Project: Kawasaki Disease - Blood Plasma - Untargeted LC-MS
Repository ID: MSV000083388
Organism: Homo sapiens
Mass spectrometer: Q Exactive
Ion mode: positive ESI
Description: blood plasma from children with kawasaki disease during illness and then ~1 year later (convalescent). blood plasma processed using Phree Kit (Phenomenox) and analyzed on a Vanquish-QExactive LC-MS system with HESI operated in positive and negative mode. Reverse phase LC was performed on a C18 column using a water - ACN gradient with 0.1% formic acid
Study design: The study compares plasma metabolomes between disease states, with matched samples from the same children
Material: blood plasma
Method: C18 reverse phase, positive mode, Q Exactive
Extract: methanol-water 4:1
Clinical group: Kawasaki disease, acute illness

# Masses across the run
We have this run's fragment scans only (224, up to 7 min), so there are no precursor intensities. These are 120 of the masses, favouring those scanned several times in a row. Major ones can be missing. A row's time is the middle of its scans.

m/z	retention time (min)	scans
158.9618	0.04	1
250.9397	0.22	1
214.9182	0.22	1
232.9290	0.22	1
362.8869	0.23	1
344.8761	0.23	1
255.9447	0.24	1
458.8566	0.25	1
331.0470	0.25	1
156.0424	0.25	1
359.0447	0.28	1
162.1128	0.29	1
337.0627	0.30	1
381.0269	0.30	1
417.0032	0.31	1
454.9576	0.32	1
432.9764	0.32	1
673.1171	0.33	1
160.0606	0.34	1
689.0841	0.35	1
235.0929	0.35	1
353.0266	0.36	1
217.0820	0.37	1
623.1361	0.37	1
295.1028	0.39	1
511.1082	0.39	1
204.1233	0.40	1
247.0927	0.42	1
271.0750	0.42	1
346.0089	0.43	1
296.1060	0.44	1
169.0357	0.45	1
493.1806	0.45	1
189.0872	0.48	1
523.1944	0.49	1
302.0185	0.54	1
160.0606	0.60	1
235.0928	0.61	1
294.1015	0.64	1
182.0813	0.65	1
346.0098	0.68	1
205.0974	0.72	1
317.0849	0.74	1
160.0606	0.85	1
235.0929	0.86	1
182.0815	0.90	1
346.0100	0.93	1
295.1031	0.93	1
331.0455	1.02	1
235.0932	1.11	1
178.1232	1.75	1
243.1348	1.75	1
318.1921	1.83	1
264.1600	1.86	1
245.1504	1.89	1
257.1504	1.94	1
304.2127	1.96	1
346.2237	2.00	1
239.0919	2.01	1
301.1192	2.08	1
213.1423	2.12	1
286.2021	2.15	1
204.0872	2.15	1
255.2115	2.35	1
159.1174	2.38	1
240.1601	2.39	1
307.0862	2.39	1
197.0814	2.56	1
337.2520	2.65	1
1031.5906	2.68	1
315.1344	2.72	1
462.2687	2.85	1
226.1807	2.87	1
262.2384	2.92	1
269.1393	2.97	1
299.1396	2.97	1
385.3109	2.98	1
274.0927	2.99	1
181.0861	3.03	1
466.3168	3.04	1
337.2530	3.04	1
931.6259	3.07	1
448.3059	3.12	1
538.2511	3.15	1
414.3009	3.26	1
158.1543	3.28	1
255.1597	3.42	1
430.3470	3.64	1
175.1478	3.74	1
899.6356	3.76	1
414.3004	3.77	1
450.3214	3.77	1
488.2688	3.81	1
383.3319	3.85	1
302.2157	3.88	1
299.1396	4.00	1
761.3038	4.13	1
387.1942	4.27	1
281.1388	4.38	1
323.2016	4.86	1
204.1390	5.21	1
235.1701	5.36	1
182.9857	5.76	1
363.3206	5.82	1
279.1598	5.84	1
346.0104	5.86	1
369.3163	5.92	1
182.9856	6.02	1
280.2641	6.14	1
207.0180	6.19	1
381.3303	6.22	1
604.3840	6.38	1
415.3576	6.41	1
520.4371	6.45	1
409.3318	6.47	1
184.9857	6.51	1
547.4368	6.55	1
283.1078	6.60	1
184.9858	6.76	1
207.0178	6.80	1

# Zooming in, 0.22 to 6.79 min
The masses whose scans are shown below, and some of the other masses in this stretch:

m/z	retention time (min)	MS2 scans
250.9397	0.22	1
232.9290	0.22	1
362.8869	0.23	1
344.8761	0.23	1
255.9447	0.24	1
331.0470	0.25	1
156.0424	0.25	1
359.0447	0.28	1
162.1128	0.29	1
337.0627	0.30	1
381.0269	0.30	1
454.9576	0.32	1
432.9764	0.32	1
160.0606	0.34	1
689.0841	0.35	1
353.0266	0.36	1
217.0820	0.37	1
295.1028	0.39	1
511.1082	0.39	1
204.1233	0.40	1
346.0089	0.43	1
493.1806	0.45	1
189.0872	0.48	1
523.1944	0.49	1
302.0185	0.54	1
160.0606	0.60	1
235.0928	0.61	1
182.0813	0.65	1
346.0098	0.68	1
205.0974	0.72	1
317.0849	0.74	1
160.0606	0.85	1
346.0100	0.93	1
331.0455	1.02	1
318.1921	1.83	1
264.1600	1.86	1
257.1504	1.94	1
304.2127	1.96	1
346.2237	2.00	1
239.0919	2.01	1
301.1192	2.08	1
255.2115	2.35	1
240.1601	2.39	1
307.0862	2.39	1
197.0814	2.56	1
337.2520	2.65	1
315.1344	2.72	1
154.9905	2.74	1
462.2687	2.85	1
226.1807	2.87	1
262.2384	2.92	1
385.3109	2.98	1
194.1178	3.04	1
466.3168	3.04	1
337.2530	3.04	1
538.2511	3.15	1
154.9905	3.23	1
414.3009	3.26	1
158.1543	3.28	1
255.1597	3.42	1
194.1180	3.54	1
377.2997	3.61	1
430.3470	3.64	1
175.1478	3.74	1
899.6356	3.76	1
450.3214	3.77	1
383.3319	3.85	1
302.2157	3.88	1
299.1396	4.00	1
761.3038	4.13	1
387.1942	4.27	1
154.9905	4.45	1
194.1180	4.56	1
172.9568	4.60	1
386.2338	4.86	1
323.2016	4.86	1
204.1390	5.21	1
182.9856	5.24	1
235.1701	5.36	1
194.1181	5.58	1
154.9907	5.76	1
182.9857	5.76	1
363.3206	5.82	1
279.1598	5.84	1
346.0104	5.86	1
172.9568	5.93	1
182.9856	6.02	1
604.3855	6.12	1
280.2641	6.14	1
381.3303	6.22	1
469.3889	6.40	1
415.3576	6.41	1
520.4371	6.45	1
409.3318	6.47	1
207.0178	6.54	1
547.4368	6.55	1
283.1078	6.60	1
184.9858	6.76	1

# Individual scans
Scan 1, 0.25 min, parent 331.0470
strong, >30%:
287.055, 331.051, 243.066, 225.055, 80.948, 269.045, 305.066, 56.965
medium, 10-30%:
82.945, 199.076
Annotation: Likely calcium adduct ion: CaC15H15O6+. This scan alone may not settle the call. Estimated probability 0.57.

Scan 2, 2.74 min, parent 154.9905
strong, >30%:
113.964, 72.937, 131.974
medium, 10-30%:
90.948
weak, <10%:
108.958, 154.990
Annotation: Reads as inorganic or metal-containing ion. Estimated probability 0.80.

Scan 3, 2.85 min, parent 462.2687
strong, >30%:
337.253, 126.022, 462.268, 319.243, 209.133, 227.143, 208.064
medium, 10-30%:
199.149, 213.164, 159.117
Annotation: Ion formula probably C26H40NO4S+. Estimated probability 0.64.
Peaks:
  462.268: C26H40NO4S+ precursor
  337.253: C24H33O+
  319.243: C24H31+
  227.143: C16H19O+
  213.164: C16H21+
  209.133: C16H17+
  208.064: C7H14NO4S+
  199.149: C15H19+
  159.117: C12H15+
  126.022: C2H8NO3S+

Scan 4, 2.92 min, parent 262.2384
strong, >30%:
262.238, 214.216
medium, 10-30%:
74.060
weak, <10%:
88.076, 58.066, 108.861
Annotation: Likely formula C14H31NO3 ([M+H]+, ion C14H32NO3+). Estimated probability 0.75.
Candidates for C14H31NO3 [M+H]+, with the chance of each:
  N,N-bis(2-hydroxyethyl)decan-1-amine oxide, CCCCCCCCCC[N+]([O-])(CCO)CCO (0.22)
  something else (0.78)
Peaks:
  262.238: C14H32NO3+ precursor
  214.216: C13H28NO+
  88.076: C4H10NO+
  74.060: C3H8NO+
  58.066: C3H8N+

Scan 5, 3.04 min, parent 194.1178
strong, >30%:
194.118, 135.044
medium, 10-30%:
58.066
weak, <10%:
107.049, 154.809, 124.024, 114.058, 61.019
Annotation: [M]+ of C11H16NO2; best candidate, uncertain: (4-carboxyphenyl)methyl-trimethylazanium, C[N+](C)(C)Cc1ccc(C(=O)O)cc1. Estimated probability 0.58.
Candidates for C11H16NO2 [M]+, with the chance of each:
  (4-carboxyphenyl)methyl-trimethylazanium, C[N+](C)(C)Cc1ccc(C(=O)O)cc1 (0.58)
  (3-carboxyphenyl)methyl-trimethylazanium, C[N+](C)(C)Cc1cccc(C(=O)O)c1 (0.06)
  something else (0.36)
Peaks:
  194.118: C11H16NO2+ precursor
  135.044: C8H7O2+
  107.049: C7H7O+
  58.066: C3H8N+

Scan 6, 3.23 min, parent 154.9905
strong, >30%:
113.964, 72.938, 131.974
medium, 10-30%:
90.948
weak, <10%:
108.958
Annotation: Reads as inorganic or metal-containing ion. Estimated probability 0.80.

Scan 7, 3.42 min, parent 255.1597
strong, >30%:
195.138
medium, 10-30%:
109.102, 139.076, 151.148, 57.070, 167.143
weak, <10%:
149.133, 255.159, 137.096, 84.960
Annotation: Likely formula C14H22O4 ([M+H]+, ion C14H23O4+). Estimated probability 0.89.
Peaks:
  255.159: C14H23O4+ precursor
  195.138: C12H19O2+
  167.143: C11H19O+
  151.148: C11H19+
  149.133: C11H17+
  139.076: C8H11O2+
  137.096: C9H13O+
  109.102: C8H13+
  57.070: C4H9+

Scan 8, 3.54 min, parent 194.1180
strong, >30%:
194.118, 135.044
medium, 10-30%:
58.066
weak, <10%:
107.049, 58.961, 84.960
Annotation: [M]+ of C11H16NO2; best candidate, uncertain: (4-carboxyphenyl)methyl-trimethylazanium, C[N+](C)(C)Cc1ccc(C(=O)O)cc1. Estimated probability 0.58.
Candidates for C11H16NO2 [M]+, with the chance of each:
  (4-carboxyphenyl)methyl-trimethylazanium, C[N+](C)(C)Cc1ccc(C(=O)O)cc1 (0.58)
  (3-carboxyphenyl)methyl-trimethylazanium, C[N+](C)(C)Cc1cccc(C(=O)O)c1 (0.06)
  something else (0.36)
Peaks:
  194.118: C11H16NO2+ precursor
  135.044: C8H7O2+
  107.049: C7H7O+
  58.066: C3H8N+

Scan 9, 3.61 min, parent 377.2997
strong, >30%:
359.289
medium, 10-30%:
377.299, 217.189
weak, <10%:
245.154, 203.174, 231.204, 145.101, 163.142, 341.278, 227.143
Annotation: Precursor loses H2O to 359.289. Small ions: 145.101 C11H13+. Tentative formulas, best first: C19H41N2O5+, score 0.27. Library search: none.

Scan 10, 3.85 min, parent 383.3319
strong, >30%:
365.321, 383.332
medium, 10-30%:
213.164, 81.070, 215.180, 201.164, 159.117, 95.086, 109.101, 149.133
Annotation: Ion formula C27H43O+; adduct and structure open. Estimated probability 1.00.
Peaks:
  383.332: C27H43O+ precursor
  365.321: C27H41+
  215.180: C16H23+
  213.164: C16H21+
  201.164: C15H21+
  159.117: C12H15+
  149.133: C11H17+
  109.101: C8H13+
  95.086: C7H11+
  81.070: C6H9+

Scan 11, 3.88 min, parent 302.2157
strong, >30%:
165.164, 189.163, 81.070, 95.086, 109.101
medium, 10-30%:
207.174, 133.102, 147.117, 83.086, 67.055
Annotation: Ion formula probably C16H32NO2S+. Estimated probability 0.81.
Peaks:
  207.174: C14H23O+
  189.163: C14H21+
  165.164: C12H21+
  147.117: C11H15+
  133.102: C10H13+
  109.101: C8H13+
  95.086: C7H11+
  83.086: C6H11+
  81.070: C6H9+
  67.055: C5H7+

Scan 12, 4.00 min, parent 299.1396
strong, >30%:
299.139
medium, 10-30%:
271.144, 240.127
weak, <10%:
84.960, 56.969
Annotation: Ion formula probably C17H19N2O3+. Estimated probability 0.84.
Candidates for C17H18N2O3 [M+H]+, with the chance of each:
  O=C(O)COc1cccc2c1CCC(C=Cc1cnc[nH]1)C2 (0.07)
  CC#Cc1ccc(C2C(=O)N3CCCCN3C2=O)c(OC)c1 (0.04)
  CN(C)c1ccc2c(c1)CCC(=O)C1=C2NC(C(=O)O)C=C1 (0.03)
  something else (0.86)
Peaks:
  299.139: C17H19N2O3+ precursor
  271.144: C16H19N2O2+
  240.127: C15H16N2O+•

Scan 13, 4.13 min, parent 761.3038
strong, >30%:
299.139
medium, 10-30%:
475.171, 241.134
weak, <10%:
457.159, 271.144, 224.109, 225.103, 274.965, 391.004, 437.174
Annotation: Likely formula C39H44N4O12 ([M+H]+, ion C39H45N4O12+). Estimated probability 0.72.
Candidates for C39H44N4O12 [M+H]+, with the chance of each:
  Bilirubin glucuronide, C=CC1=C(C)C(=Cc2[nH]c(Cc3[nH]c(C=C4NC(=O)C(C)=C4C=C)c(C)c3CCC(=O)O)c(CCC(=O)OC3OC(C(=O)O)C(O)C(O)C3O)c2C)NC1=O (0.27)
  mono(glucosyluronic acid)bilirubin, C=CC1=C(C)C(=Cc2[nH]c(Cc3[nH]c(C=C4NC(=O)C(C)=C4C=C)c(C)c3CCC(=O)OC3OC(C(=O)O)C(O)C(O)C3O)c(CCC(=O)O)c2C)NC1=O (0.24)
  C=CC1=C(C)C(=Cc2[nH]c(Cc3[nH]c(C=C4NC(=O)C(C)=C4C=C)c(C)c3CCC(=O)OC3C(O)C(O)OC(C(=O)O)C3O)c(CCC(=O)O)c2C)NC1=O (0.06)
  C=CC1=C(C)C(=Cc2[nH]c(Cc3[nH]c(C=C4NC(=O)C(C)=C4C=C)c(C)c3CCC(=O)O)c(CCC(=O)OC3C(O)C(O)OC(C(=O)O)C3O)c2C)NC1=O (0.06)
  C=CC1=C(C)C(=Cc2[nH]c(Cc3[nH]c(C=C4NC(=O)C(C)=C4C=C)c(C)c3CCC(=O)O)c(CCC(=O)OC3C(O)OC(C(=O)O)C(O)C3O)c2C)NC1=O (0.04)
  something else (0.33)
Peaks:
  299.139: C17H19N2O3+
  241.134: C15H17N2O+

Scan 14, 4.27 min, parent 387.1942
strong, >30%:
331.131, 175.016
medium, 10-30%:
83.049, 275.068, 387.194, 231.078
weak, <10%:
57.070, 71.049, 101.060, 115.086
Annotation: Ion formula probably C21H27N2O5+. Estimated probability 0.75.
Peaks:
  387.194: C21H27N2O5+ precursor
  331.131: C17H19N2O5+
  275.068: C13H11N2O5+
  231.078: C12H11N2O3+
  115.086: C5H11N2O+
  101.060: C5H9O2+
  83.049: C5H7O+
  71.049: C4H7O+
  57.070: C4H9+

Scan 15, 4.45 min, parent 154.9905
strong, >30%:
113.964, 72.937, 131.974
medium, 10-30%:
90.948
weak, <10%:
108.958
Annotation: Reads as inorganic or metal-containing ion. Estimated probability 0.80.

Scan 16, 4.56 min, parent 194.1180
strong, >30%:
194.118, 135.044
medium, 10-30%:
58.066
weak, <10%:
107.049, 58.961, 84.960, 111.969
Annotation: [M]+ of C11H16NO2; best candidate, uncertain: (4-carboxyphenyl)methyl-trimethylazanium, C[N+](C)(C)Cc1ccc(C(=O)O)cc1. Estimated probability 0.58.
Candidates for C11H16NO2 [M]+, with the chance of each:
  (4-carboxyphenyl)methyl-trimethylazanium, C[N+](C)(C)Cc1ccc(C(=O)O)cc1 (0.58)
  (3-carboxyphenyl)methyl-trimethylazanium, C[N+](C)(C)Cc1cccc(C(=O)O)c1 (0.06)
  something else (0.36)
Peaks:
  194.118: C11H16NO2+ precursor
  135.044: C8H7O2+
  107.049: C7H7O+
  58.066: C3H8N+

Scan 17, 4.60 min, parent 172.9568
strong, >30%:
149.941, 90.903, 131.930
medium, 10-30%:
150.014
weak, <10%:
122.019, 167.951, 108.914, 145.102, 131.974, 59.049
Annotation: Reads as inorganic or metal-containing ion. Estimated probability 0.80.

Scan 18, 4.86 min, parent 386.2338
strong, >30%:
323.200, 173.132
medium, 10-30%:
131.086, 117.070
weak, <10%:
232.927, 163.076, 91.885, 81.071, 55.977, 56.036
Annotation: [M+NH4]+ of C23H28O4; best candidate, uncertain: CC(C(=O)O)c1ccc(CCCCCc2ccc(C(C)C(=O)O)cc2)cc1. Estimated probability 0.52.
Candidates for C23H28O4 [M+NH4]+, with the chance of each:
  CC(C(=O)O)c1ccc(CCCCCc2ccc(C(C)C(=O)O)cc2)cc1 (0.52)
  2-[4-[7-[4-(carboxymethyl)phenyl]heptyl]phenyl]acetic acid, O=C(O)Cc1ccc(CCCCCCCc2ccc(CC(=O)O)cc2)cc1 (0.09)
  CC(C(=O)O)c1ccc(CC(C)(C)Cc2ccc(C(C)C(=O)O)cc2)cc1 (0.05)
  something else (0.34)
Peaks:
  323.200: C22H27O2+
  173.132: C13H17+
  163.076: C10H11O2+
  131.086: C10H11+
  117.070: C9H9+
  81.071: C6H9+

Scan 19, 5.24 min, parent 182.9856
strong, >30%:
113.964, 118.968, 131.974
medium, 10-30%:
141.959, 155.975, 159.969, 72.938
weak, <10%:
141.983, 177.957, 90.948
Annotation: Reads as inorganic or metal-containing ion. Estimated probability 0.80.

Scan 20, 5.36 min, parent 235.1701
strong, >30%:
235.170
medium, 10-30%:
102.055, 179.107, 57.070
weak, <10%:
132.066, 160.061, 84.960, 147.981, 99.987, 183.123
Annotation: Ion formula probably C15H23O2+.

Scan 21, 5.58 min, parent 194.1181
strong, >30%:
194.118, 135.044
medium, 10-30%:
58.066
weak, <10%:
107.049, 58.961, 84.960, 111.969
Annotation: [M]+ of C11H16NO2; best candidate, uncertain: (4-carboxyphenyl)methyl-trimethylazanium, C[N+](C)(C)Cc1ccc(C(=O)O)cc1. Estimated probability 0.58.
Candidates for C11H16NO2 [M]+, with the chance of each:
  (4-carboxyphenyl)methyl-trimethylazanium, C[N+](C)(C)Cc1ccc(C(=O)O)cc1 (0.58)
  (3-carboxyphenyl)methyl-trimethylazanium, C[N+](C)(C)Cc1cccc(C(=O)O)c1 (0.06)
  something else (0.36)
Peaks:
  194.118: C11H16NO2+ precursor
  135.044: C8H7O2+
  107.049: C7H7O+
  58.066: C3H8N+

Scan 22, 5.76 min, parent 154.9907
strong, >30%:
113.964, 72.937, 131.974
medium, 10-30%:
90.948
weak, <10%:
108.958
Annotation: Reads as inorganic or metal-containing ion. Estimated probability 0.80.

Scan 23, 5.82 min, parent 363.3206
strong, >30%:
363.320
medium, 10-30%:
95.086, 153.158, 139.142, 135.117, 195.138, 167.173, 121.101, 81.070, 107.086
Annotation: Small ions: 135.117 C10H15+, 121.101 C9H13+, 107.086 C8H11+, 95.086 C7H11+, 81.070 C6H9+. No formula scored well. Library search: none.

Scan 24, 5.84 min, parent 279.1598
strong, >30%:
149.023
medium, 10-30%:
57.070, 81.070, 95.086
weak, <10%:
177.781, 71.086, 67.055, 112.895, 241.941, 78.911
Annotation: [M+H]+ of C16H22O4; a weak lead is Dibutyl phthalate, CCCCOC(=O)c1ccccc1C(=O)OCCCC or something close to it. Estimated probability 0.64.
Peaks:
  149.023: C8H5O3+
  95.086: C7H11+
  81.070: C6H9+
  71.086: C5H11+
  67.055: C5H7+
  57.070: C4H9+

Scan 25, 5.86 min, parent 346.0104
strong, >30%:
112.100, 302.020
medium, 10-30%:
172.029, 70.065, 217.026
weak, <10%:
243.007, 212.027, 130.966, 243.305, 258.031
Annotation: Precursor loses CO2 to 302.020. Small ions: 70.065 C4H8N+. Possible markers: 70.065 (proline immonium). No formula scored well. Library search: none.

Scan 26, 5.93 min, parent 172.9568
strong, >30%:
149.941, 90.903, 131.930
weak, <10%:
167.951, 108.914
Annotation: Reads as inorganic or metal-containing ion. Estimated probability 0.80.

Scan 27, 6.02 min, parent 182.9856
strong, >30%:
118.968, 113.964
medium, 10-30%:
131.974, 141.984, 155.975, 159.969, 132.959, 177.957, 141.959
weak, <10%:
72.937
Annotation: Reads as inorganic or metal-containing ion. Estimated probability 0.80.

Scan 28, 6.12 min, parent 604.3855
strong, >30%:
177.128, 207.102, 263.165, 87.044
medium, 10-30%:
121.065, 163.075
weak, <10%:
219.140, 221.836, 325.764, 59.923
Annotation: [M+NH4]+ of C34H50O8, probably Cc1cc(CCC(=O)OCCOCCOCCOC(=O)CCc2cc(C)c(O)c(C(C)(C)C)c2)cc(C(C)(C)C)c1O. Estimated probability 0.84. Class: Benzene and substituted derivatives.
Candidates for C34H50O8 [M+NH4]+, with the chance of each:
  Cc1cc(CCC(=O)OCCOCCOCCOC(=O)CCc2cc(C)c(O)c(C(C)(C)C)c2)cc(C(C)(C)C)c1O (0.84)
  something else (0.16)
Peaks:
  263.165: C16H23O3+ (*CCOC(=O)CCc1cc(C)c(O)c(C(C)(C)C)c1)
  207.102: C12H15O3+
  177.128: C12H17O+ (*Cc1cc(C)c(O)c(C(C)(C)C)c1)
  163.075: C10H11O2+
  121.065: C8H9O+
  87.044: C4H7O2+

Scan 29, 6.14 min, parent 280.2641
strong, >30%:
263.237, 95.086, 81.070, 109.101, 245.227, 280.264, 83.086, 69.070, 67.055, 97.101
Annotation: Tentatively the lipid FA 18:2 amide (C18H33NO, [M+H]+). Estimated probability 0.66.
Peaks:
  280.264: C18H34NO+ precursor
  263.237: C18H31O+
  245.227: C18H29+
  109.101: C8H13+
  97.101: C7H13+
  95.086: C7H11+
  83.086: C6H11+
  81.070: C6H9+
  69.070: C5H9+
  67.055: C5H7+

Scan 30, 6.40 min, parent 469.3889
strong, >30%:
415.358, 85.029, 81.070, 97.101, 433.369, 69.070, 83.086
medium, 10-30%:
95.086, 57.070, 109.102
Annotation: Ion formula probably C28H53O5+. Another ion of the same compound would help confirm this. Estimated probability 0.72.
Peaks:
  433.369: C28H49O3+
  415.358: C28H47O2+
  109.102: C8H13+
  97.101: C7H13+
  95.086: C7H11+
  85.029: C4H5O2+
  83.086: C6H11+
  81.070: C6H9+
  69.070: C5H9+
  57.070: C4H9+

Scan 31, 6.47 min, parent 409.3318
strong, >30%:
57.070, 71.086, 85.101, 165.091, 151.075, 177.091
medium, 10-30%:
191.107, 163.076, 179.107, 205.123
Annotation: Tentative formulas, best first: C25H45O4+, score 0.79. Under C25H45O4+: assigned ions: 205.123 C13H17O2+, 191.107 C12H15O2+, 179.107 C11H15O2+, 177.091 C11H13O2+, 165.091 C10H13O2+, 163.076 C10H11O2+, 151.075 C9H11O2+, 85.101 C6H13+, 71.086 C5H11+, 57.070 C4H9+. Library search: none.

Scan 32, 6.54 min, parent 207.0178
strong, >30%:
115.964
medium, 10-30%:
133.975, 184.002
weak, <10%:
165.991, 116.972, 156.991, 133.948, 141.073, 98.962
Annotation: Reads as inorganic or metal-containing ion. Estimated probability 0.80.

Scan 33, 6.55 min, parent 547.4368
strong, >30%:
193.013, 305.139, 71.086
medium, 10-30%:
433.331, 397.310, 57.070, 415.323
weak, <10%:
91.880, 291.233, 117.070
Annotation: Ion formula probably C34H59O5+.

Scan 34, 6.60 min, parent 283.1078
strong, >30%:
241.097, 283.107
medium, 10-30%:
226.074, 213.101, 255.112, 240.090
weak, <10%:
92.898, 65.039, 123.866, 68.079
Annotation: Ion formula probably C16H15N2O3+. This spectrum alone may not be enough to confirm it. Estimated probability 0.80.
Peaks:
  283.107: C16H15N2O3+ precursor
  255.112: C15H15N2O2+
  241.097: C14H13N2O2+
  240.090: C14H12N2O2+•
  226.074: C13H10N2O2+•
  213.101: C13H13N2O+
  65.039: C5H5+

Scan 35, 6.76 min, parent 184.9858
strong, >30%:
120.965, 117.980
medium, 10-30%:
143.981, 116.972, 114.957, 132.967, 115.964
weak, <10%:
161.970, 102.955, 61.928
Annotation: Reads as inorganic or metal-containing ion. This scan alone may not settle the call. Estimated probability 0.78.

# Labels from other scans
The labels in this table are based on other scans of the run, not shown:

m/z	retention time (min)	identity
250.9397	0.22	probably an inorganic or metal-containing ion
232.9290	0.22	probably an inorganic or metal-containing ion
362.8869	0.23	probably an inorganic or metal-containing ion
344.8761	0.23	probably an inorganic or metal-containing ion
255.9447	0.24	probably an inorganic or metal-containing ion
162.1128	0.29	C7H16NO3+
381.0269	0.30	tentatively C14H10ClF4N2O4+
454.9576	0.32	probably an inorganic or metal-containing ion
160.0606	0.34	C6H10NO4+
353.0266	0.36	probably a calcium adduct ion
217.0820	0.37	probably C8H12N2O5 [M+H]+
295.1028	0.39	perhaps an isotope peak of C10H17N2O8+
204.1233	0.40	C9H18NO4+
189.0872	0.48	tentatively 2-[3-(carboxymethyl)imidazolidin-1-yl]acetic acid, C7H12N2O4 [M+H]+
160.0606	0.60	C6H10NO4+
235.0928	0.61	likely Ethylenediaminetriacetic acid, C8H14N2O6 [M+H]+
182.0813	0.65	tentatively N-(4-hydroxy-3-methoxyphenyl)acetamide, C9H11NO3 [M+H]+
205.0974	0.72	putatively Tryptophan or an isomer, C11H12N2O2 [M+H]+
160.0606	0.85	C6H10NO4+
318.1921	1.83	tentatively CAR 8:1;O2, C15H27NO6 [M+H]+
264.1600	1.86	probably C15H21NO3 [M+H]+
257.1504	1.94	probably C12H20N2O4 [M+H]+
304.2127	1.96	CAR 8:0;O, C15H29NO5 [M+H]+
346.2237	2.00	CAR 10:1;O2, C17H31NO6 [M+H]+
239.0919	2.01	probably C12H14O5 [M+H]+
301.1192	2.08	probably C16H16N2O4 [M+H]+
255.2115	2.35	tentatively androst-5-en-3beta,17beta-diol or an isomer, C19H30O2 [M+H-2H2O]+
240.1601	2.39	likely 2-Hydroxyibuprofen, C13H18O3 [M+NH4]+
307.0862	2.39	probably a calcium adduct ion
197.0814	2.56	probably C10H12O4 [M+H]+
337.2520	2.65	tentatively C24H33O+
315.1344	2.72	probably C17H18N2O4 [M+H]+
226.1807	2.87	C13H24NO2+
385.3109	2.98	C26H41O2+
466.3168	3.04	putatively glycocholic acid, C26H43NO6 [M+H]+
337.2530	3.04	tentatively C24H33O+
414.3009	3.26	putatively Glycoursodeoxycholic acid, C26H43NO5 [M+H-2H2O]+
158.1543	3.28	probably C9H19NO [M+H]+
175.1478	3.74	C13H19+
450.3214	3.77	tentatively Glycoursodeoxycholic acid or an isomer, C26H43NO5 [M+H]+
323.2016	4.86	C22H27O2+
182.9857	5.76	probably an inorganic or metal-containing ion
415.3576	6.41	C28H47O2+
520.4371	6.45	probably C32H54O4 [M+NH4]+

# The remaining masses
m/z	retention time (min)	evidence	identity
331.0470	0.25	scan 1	probably a calcium adduct ion
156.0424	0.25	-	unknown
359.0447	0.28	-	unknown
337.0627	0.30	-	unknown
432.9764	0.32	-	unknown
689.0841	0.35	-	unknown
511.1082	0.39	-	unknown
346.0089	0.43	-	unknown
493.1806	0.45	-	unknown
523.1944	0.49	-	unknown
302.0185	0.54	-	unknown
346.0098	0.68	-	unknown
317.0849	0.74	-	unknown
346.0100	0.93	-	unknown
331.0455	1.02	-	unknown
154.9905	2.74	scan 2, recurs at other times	probably an inorganic or metal-containing ion (perhaps background, or a peak's tail)
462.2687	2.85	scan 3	tentatively C26H40NO4S+
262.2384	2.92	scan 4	probably C14H31NO3 [M+H]+
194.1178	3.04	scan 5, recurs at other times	tentatively (4-carboxyphenyl)methyl-trimethylazanium, C11H16NO2 [M]+, usually a lab contaminant (perhaps background, or a peak's tail)
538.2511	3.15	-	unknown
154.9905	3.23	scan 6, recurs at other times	probably an inorganic or metal-containing ion (perhaps background, or a peak's tail)
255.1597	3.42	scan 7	probably C14H22O4 [M+H]+
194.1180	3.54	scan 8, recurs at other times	tentatively (4-carboxyphenyl)methyl-trimethylazanium, C11H16NO2 [M]+, usually a lab contaminant (perhaps background, or a peak's tail)
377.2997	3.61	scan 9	unknown
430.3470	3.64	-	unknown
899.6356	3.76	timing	probably [2M+H]+ of the molecule that gives 450.3214 (tentatively Glycoursodeoxycholic acid or an isomer)
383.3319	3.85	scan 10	C27H43O+
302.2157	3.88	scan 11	tentatively C16H32NO2S+
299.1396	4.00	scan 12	tentatively C17H19N2O3+
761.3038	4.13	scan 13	probably C39H44N4O12 [M+H]+
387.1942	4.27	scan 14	tentatively C21H27N2O5+
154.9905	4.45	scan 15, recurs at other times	probably an inorganic or metal-containing ion (perhaps background, or a peak's tail)
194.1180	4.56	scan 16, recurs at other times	tentatively (4-carboxyphenyl)methyl-trimethylazanium, C11H16NO2 [M]+, usually a lab contaminant (perhaps background, or a peak's tail)
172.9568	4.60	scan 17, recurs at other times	probably an inorganic or metal-containing ion (perhaps background, or a peak's tail)
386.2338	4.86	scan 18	tentatively CC(C(=O)O)c1ccc(CCCCCc2ccc(C(C)C(=O)O)cc2)cc1, C23H28O4 [M+NH4]+
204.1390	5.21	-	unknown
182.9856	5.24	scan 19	probably an inorganic or metal-containing ion
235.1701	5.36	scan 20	tentatively C15H23O2+
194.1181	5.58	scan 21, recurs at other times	tentatively (4-carboxyphenyl)methyl-trimethylazanium, C11H16NO2 [M]+, usually a lab contaminant (perhaps background, or a peak's tail)
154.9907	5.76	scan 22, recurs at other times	probably an inorganic or metal-containing ion (perhaps background, or a peak's tail)
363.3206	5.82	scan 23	unknown
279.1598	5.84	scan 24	tentatively Dibutyl phthalate or an isomer, C16H22O4 [M+H]+, usually a lab contaminant
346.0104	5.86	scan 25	unknown
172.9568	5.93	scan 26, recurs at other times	probably an inorganic or metal-containing ion (perhaps background, or a peak's tail)
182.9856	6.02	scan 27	probably an inorganic or metal-containing ion
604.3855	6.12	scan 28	likely Cc1cc(CCC(=O)OCCOCCOCCOC(=O)CCc2cc(C)c(O)c(C(C)(C)C)c2)cc(C(C)(C)C)c1O, C34H50O8 [M+NH4]+, usually a lab contaminant
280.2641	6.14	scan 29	tentatively FA 18:2 amide, C18H33NO [M+H]+
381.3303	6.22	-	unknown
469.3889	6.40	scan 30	tentatively C28H53O5+
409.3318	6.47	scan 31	unknown
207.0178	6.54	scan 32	probably an inorganic or metal-containing ion
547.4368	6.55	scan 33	tentatively C34H59O5+
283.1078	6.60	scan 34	tentatively C16H15N2O3+
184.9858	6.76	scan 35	probably an inorganic or metal-containing ion

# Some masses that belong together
- At 3.77 min, 2 masses probably come from one molecule, tentatively Glycoursodeoxycholic acid or an isomer (C26H43NO5): 450.3214 [M+H]+ and 899.6356 [2M+H]+.